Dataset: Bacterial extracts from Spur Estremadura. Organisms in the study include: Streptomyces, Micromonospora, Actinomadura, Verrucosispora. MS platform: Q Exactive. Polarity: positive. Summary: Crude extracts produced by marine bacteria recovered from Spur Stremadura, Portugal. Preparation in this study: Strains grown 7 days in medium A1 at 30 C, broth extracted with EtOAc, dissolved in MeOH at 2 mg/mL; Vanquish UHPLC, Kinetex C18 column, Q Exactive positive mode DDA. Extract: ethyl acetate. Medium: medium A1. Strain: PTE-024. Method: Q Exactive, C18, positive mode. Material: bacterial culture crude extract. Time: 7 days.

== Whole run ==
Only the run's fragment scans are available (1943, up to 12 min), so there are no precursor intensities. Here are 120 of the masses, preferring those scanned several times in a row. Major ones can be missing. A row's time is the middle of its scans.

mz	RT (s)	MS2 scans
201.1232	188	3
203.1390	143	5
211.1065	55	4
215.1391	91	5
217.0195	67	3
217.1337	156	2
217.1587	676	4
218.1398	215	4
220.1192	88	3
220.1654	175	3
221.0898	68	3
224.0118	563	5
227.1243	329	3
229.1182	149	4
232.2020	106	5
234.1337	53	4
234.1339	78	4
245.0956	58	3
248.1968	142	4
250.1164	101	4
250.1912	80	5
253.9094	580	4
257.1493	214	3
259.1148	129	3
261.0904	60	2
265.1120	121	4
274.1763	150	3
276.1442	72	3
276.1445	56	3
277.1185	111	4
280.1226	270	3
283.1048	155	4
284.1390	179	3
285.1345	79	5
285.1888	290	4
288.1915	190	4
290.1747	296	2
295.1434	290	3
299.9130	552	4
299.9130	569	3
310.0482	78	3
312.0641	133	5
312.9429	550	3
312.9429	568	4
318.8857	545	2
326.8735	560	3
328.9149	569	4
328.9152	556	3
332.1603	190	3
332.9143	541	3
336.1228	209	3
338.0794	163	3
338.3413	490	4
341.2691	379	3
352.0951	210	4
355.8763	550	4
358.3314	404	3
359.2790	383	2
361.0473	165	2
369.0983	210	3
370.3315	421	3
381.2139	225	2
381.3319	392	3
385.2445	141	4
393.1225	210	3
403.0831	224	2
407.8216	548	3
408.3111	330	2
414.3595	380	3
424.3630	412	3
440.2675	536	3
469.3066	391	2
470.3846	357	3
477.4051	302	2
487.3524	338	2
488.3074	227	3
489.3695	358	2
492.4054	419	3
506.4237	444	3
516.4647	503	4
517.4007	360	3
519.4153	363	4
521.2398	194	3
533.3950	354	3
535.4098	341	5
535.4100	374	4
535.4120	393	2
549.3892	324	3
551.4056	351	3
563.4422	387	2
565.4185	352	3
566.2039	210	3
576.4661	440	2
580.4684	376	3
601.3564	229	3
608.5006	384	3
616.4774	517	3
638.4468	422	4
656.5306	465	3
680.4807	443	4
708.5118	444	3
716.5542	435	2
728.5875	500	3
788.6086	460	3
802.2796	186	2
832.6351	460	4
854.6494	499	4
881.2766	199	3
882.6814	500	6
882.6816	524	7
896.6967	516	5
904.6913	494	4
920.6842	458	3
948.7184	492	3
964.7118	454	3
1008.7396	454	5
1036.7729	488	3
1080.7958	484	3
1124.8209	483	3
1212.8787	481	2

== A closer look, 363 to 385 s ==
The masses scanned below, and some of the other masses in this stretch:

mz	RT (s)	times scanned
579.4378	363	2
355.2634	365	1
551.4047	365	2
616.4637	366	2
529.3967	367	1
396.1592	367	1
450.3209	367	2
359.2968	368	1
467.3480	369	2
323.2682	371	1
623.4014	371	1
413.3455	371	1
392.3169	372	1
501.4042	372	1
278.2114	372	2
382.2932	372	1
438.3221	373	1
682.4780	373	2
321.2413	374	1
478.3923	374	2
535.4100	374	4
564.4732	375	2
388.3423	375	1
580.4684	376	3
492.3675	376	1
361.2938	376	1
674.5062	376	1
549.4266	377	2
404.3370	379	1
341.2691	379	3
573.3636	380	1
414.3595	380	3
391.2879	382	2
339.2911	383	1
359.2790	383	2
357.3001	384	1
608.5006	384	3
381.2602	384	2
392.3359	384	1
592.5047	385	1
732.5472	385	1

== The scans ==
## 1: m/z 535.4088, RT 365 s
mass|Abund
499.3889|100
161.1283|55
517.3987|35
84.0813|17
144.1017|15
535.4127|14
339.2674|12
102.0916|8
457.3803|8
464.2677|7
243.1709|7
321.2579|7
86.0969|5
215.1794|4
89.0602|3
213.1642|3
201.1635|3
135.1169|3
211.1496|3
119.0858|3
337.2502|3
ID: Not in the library, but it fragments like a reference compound (CC(CCC(=O)OCC(C)(C)N)C1CCC2C3CCC4CC(O)CCC4(C)C3CC(O)C12C) offset by +71.0371 = +C3H5NO. Likely C31H54N2O5, observed as [M+H]+. Treat the relationship as a lead only.
Peaks: 119.0858 C9H11+; 135.1169 C10H15+; 161.1283 C7H17N2O2+; 201.1635 C15H21+; 213.1642 C16H21+; 215.1794 C16H23+; 243.1709 C12H23N2O3+; 499.3889 C31H51N2O3+ (2 H2O lost); 517.3987 C31H53N2O4+ (H2O lost); 535.4127 precursor

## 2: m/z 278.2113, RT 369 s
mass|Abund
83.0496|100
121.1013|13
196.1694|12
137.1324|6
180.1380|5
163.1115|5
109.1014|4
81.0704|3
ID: Ion C17H28NO2+, likely [M+H]+ of C17H27NO2; structure open. Class: Prenol lipids.
Peaks: 83.0496 C5H7O+ (C12H21NO lost); 109.1014 C8H13+ (C9H15NO2 lost); 121.1013 C9H13+ (C8H15NO2 lost); 137.1324 C10H17+ (C7H11NO2 lost); 163.1115 C11H15O+ (C6H13NO lost); 180.1380 C11H18NO+ (C6H10O lost); 196.1694 C12H22NO+ (C5H6O lost)

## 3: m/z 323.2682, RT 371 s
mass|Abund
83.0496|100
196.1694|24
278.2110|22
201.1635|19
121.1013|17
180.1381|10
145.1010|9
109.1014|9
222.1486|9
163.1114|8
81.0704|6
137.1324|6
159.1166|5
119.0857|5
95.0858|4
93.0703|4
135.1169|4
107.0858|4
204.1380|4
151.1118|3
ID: Losses from the precursor: C2H7N to 278.2110. Small ions: 137.1324 C10H17+, 121.1013 C9H13+, 109.1014 C8H13+, 83.0496 C5H7O+, 81.0704 C6H9+. Tentative formulas, best first: C19H35N2O2+, score 0.31. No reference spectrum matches.

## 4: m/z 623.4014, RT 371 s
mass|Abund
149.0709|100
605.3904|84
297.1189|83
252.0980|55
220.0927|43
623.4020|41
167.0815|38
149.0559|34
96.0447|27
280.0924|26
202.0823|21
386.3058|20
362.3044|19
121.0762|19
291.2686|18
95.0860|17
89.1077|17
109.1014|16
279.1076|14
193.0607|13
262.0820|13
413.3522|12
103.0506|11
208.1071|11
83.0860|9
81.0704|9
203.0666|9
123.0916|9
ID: Tentative composition C32H55N4O8+.
Peaks: 81.0704 C6H9+; 83.0860 C6H11+; 89.1077 C4H13N2+; 95.0860 C7H11+; 96.0447 C5H6NO+; 103.0506 C3H7N2O2+; 109.1014 C8H13+; 121.0762 C7H9N2+; 123.0916 C7H11N2+; 149.0559 C4H9N2O4+; 149.0709 C8H9N2O+; 167.0815 C8H11N2O2+; 193.0607 C9H9N2O3+; 202.0823 C7H12N3O4+; 203.0666 C7H11N2O5+; 208.1071 C10H14N3O2+; 220.0927 C7H14N3O5+; 252.0980 C11H14N3O4+; 262.0820 C12H12N3O4+; 280.0924 C12H14N3O5+; 291.2686 C20H35O+; 297.1189 C12H17N4O5+; 362.3044 C23H40NO2+; 386.3058 C25H40NO2+; 413.3522 C27H45N2O+; 605.3904 C32H53N4O7+ (H2O lost); 623.4020 precursor

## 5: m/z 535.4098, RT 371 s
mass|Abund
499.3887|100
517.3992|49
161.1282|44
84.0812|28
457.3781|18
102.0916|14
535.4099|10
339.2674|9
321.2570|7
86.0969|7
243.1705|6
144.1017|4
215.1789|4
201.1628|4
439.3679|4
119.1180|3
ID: Level 3: related to the [M+H]+ ion of a known compound, CC(CCC(=O)OCC(C)(C)N)C1CCC2C3CC(O)C4CC(O)CCC4(C)C3CCC12C, with +C3H5NO (+71.0371 Da). Likely C31H54N2O5, observed as [M+H]+. The formula is firmer than the structure.
Peaks: 161.1282 C7H17N2O2+; 201.1628 C15H21+; 215.1789 C16H23+; 243.1705 C12H23N2O3+; 499.3887 C31H51N2O3+ (2 H2O lost); 517.3992 C31H53N2O4+ (H2O lost); 535.4099 precursor

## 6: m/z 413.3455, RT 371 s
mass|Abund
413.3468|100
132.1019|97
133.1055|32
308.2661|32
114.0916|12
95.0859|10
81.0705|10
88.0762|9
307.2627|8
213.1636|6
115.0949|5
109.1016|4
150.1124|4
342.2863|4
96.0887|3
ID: Tentative composition C24H46NO4+. The selected precursor is its M+1 isotope peak.

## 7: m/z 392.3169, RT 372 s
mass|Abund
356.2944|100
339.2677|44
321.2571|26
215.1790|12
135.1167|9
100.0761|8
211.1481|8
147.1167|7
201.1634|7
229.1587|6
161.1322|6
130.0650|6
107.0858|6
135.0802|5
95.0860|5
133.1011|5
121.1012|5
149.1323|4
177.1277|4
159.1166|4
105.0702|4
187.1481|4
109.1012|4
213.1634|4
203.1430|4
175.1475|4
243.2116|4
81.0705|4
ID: Formula only (level 4): ion C24H42NO3+; adduct uncertain.
Peaks: 95.0860 C7H11+; 100.0761 C5H10NO+; 105.0702 C8H9+; 107.0858 C8H11+; 109.1012 C8H13+; 121.1012 C9H13+; 130.0650 C9H8N+; 133.1011 C10H13+; 135.0802 C9H11O+; 135.1167 C10H15+; 147.1167 C11H15+; 149.1323 C11H17+; 159.1166 C12H15+; 161.1322 C12H17+; 177.1277 C12H17O+; 187.1481 C14H19+; 201.1634 C15H21+ (C9H21NO3 lost); 203.1430 C14H19O+ (C10H23NO2 lost); 211.1481 C16H19+; 213.1634 C16H21+; 215.1790 C16H23+ (C8H19NO3 lost); 321.2571 C24H33+; 339.2677 C24H35O+ (2 H2O + NH3 lost); 356.2944 C24H38NO+ (2 H2O lost)

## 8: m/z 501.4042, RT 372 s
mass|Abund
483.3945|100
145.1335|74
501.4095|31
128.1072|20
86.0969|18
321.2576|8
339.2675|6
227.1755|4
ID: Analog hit: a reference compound | CC(=O)NCCCCCNC1CCC2(C)C(C1)CC(O)C1C2CCC2(C)C(C(C)CCC(=O)O)CCC12 | [M+H]+ | delta -18.0106 | -H2O. Ion formula C31H53N2O3+. The scaffold is a hypothesis.
Peaks: 86.0969 C5H12N+; 128.1072 C7H14NO+; 145.1335 C7H17N2O+; 339.2675 C24H35O+ (C7H18N2O2 lost); 483.3945 C31H51N2O2+ (H2O lost); 501.4095 precursor

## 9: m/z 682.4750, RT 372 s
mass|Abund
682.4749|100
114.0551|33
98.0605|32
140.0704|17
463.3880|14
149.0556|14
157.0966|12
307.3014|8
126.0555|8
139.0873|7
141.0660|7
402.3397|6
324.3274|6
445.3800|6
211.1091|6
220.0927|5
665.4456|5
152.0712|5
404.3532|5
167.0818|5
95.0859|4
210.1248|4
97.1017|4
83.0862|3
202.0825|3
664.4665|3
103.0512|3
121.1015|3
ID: Small ions: 152.0712 C8H10NO2+, 141.0660 C6H9N2O2+, 139.0873 C7H11N2O+, 126.0555 C6H8NO2+, 121.1015 C9H13+, 114.0551 C5H8NO2+, 98.0605 C5H8NO+, 97.1017 C7H13+, 95.0859 C7H11+, 83.0862 C6H11+. Formula: undetermined. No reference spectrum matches.

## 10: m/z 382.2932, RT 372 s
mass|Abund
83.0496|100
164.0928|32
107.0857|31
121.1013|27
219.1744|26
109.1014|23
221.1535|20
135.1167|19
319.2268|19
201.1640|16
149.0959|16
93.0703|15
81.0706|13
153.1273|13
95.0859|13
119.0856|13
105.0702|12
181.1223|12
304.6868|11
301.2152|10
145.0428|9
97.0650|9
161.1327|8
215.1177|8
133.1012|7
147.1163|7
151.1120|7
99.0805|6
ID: Small ions: 161.1327 C12H17+, 151.1120 C10H15O+, 147.1163 C11H15+, 135.1167 C10H15+, 133.1012 C10H13+, 121.1013 C9H13+, 119.0856 C9H11+, 109.1014 C8H13+, 107.0857 C8H11+, 105.0702 C8H9+, 97.0650 C6H9O+, 95.0859 C7H11+, 93.0703 C7H9+, 83.0496 C5H7O+, 81.0706 C6H9+. Formula: undetermined. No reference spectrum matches.

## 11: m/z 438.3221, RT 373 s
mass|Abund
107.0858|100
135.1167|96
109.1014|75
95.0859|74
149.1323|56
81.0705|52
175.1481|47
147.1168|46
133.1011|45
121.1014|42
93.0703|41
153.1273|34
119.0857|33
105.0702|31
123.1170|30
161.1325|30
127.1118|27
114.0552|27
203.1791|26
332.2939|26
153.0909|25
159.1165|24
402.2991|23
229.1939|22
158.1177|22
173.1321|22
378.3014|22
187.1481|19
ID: Losses from the precursor: C2H4O2 to 378.3014. Tentative formulas, best first: C25H44NO5+, score 0.88. Assuming C25H44NO5+: assigned ions: 402.2991 C25H40NO3+, 378.3014 C23H40NO3+, 332.2939 C22H38NO+, 229.1939 C17H25+, 203.1791 C15H23+, 187.1481 C14H19+, 175.1481 C13H19+, 173.1321 C13H17+, 161.1325 C12H17+, 159.1165 C12H15+, 158.1177 C8H16NO2+, 153.1273 C10H17O+, 153.0909 C9H13O2+, 149.1323 C11H17+, 147.1168 C11H15+, 135.1167 C10H15+, 133.1011 C10H13+, 127.1118 C8H15O+, 123.1170 C9H15+, 121.1014 C9H13+, 119.0857 C9H11+, 109.1014 C8H13+, 107.0858 C8H11+, 105.0702 C8H9+, 95.0859 C7H11+, 93.0703 C7H9+, 81.0705 C6H9+. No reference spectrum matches.

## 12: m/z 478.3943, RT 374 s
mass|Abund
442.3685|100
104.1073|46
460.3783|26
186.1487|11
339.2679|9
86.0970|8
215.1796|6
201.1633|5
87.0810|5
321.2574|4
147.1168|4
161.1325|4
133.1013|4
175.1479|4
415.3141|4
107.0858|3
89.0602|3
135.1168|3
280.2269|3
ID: Small ions: 104.1073 C5H14NO+, 86.0970 C5H12N+. Commonly read as 104.1073 (choline), though other structures fit. Formula: undetermined. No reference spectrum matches.

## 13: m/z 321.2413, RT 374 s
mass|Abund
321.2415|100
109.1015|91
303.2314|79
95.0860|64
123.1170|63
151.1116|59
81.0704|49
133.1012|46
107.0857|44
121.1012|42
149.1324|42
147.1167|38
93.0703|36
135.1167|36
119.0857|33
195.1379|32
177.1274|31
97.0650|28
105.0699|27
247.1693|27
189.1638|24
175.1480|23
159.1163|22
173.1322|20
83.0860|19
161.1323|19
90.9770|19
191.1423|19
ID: The ion is C20H33O3+.
Peaks: 81.0704 C6H9+; 83.0860 C6H11+; 93.0703 C7H9+; 95.0860 C7H11+; 97.0650 C6H9O+; 105.0699 C8H9+; 107.0857 C8H11+; 109.1015 C8H13+; 119.0857 C9H11+; 121.1012 C9H13+; 123.1170 C9H15+ (C11H18O3 lost); 133.1012 C10H13+ (C10H20O3 lost); 135.1167 C10H15+ (C10H18O3 lost); 147.1167 C11H15+ (C9H18O3 lost); 149.1324 C11H17+ (C9H16O3 lost); 151.1116 C10H15O+ (C10H18O2 lost); 159.1163 C12H15+ (C8H18O3 lost); 161.1323 C12H17+ (C8H16O3 lost); 173.1322 C13H17+ (C7H16O3 lost); 175.1480 C13H19+ (C7H14O3 lost); 177.1274 C12H17O+ (C8H16O2 lost); 189.1638 C14H21+ (C6H12O3 lost); 191.1423 C13H19O+ (C7H14O2 lost); 195.1379 C12H19O2+ (C8H14O lost); 247.1693 C16H23O2+ (C4H10O lost); 303.2314 C20H31O2+ (H2O lost); 321.2415 precursor

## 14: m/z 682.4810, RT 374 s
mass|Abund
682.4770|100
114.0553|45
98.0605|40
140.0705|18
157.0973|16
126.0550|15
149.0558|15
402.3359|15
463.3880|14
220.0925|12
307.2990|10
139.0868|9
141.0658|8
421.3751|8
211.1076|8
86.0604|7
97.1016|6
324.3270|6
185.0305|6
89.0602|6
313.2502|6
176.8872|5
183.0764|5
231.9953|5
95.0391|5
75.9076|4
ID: Small ions: 157.0973 C7H13N2O2+, 141.0658 C6H9N2O2+, 139.0868 C7H11N2O+, 114.0553 C5H8NO2+, 98.0605 C5H8NO+, 97.1016 C7H13+, 89.0602 C4H9O2+, 86.0604 C4H8NO+. Formula: undetermined. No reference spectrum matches.

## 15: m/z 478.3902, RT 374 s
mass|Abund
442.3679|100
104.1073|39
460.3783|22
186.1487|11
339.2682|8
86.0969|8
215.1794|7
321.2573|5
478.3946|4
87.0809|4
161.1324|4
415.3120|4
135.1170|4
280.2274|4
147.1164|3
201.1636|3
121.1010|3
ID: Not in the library, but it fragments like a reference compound (CC(CCC(=O)OCC(C)(C)N)C1CCC2C3C(O)CC4CC(O)CCC4(C)C3CCC12C) offset by +14.0157 = +CH2. That gives C29H51NO4 ([M+H]+). Suggests one more CH2 (methylated form or homolog). The formula is firmer than the structure.
Peaks: 86.0969 C5H12N+; 104.1073 C5H14NO+; 121.1010 C9H13+; 135.1170 C10H15+; 147.1164 C11H15+; 161.1324 C12H17+; 186.1487 C10H20NO2+; 201.1636 C15H21+; 215.1794 C16H23+; 280.2274 C17H30NO2+ (C12H22O2 lost); 442.3679 C29H48NO2+ (2 H2O lost); 460.3783 C29H50NO3+ (H2O lost); 478.3946 precursor

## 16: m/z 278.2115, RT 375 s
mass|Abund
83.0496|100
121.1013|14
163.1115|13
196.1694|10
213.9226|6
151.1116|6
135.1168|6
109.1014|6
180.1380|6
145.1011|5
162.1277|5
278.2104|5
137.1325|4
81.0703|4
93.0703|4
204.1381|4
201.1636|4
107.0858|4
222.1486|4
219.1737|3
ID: Ion C17H28NO2+, likely [M+H]+ of C17H27NO2; structure open. Class: Prenol lipids.
Peaks: 81.0703 C6H9+ (C11H19NO2 lost); 83.0496 C5H7O+ (C12H21NO lost); 93.0703 C7H9+ (C10H19NO2 lost); 109.1014 C8H13+ (C9H15NO2 lost); 121.1013 C9H13+ (C8H15NO2 lost); 135.1168 C10H15+ (C7H13NO2 lost); 137.1325 C10H17+ (C7H11NO2 lost); 145.1011 C11H13+ (C6H15NO2 lost); 151.1116 C10H15O+ (C7H13NO lost); 162.1277 C11H16N+ (C6H12O2 lost); 163.1115 C11H15O+ (C6H13NO lost); 180.1380 C11H18NO+ (C6H10O lost); 196.1694 C12H22NO+ (C5H6O lost); 204.1381 C13H18NO+ (C4H10O lost); 278.2104 precursor

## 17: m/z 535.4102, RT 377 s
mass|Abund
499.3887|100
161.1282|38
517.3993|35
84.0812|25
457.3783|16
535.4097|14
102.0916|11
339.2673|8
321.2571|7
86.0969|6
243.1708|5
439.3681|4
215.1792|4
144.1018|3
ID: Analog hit: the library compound | CC(CCC(=O)OCC(C)(C)N)C1CCC2C3CCC4CC(O)CCC4(C)C3CC(O)C12C | [M+H]+ | delta +71.0371 | +C3H5NO. Likely C31H54N2O5, observed as [M+H]+. The scaffold is a hypothesis.
Peaks: 161.1282 C7H17N2O2+; 215.1792 C16H23+; 243.1708 C12H23N2O3+; 499.3887 C31H51N2O3+ (2 H2O lost); 517.3993 C31H53N2O4+ (H2O lost); 535.4097 precursor

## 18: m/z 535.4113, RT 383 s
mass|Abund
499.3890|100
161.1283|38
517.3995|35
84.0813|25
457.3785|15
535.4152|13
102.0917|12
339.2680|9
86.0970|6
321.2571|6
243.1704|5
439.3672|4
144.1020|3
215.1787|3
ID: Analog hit: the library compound | CC(CCC(=O)OCC(C)(C)N)C1CCC2C3CCC4CC(O)CCC4(C)C3CC(O)C12C | [M+H]+ | delta +71.0371 | +C3H5NO. So [M+H]+ of C31H54N2O5. Treat the relationship as a lead only.
Peaks: 161.1283 C7H17N2O2+; 215.1787 C16H23+; 243.1704 C12H23N2O3+; 499.3890 C31H51N2O3+ (2 H2O lost); 517.3995 C31H53N2O4+ (H2O lost); 535.4152 precursor

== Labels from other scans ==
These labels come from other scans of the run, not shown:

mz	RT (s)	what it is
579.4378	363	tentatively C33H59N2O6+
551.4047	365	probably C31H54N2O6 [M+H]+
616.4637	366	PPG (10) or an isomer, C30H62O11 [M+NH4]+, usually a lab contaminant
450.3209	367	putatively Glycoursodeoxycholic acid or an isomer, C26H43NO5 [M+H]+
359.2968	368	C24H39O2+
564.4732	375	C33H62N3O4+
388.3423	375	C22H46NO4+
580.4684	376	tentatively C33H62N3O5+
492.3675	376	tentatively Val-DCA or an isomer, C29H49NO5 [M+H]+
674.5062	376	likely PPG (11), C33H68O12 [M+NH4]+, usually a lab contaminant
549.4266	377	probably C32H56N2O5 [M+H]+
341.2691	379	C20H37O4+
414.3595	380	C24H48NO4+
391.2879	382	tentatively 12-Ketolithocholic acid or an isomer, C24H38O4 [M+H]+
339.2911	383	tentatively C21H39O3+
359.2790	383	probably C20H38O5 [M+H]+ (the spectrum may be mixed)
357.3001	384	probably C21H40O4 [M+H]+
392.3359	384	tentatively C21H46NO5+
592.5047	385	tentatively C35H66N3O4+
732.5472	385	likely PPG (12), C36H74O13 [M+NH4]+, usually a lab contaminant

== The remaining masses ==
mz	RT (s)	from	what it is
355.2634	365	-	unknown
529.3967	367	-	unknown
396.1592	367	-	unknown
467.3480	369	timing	probably [M+NH4]+ of the molecule that gives 450.3209 (putatively Glycoursodeoxycholic acid or an isomer)
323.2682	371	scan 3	unknown
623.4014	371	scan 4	tentatively C32H55N4O8+
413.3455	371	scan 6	perhaps an isotope peak of C24H46NO4+
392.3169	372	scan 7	C24H42NO3+
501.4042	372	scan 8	C31H53N2O3+
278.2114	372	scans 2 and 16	probably C17H27NO2 [M+H]+
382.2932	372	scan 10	unknown
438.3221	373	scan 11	unknown
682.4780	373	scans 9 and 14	unknown
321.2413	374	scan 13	C20H33O3+
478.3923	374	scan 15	probably C29H51NO4 [M+H]+
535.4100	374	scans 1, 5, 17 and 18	probably C31H54N2O5 [M+H]+
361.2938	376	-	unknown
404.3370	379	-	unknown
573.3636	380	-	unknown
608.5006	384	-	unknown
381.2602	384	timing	probably [M+Na]+ of the molecule that gives 359.2790 (C20H38O5)

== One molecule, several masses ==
- At 367 s, 2 masses probably come from one molecule, putatively Glycoursodeoxycholic acid or an isomer (C26H43NO5): 450.3209 [M+H]+ and 467.3480 [M+NH4]+.
- At 383 s, 2 masses probably come from one molecule, C20H38O5: 359.2790 [M+H]+ and 381.2602 [M+Na]+.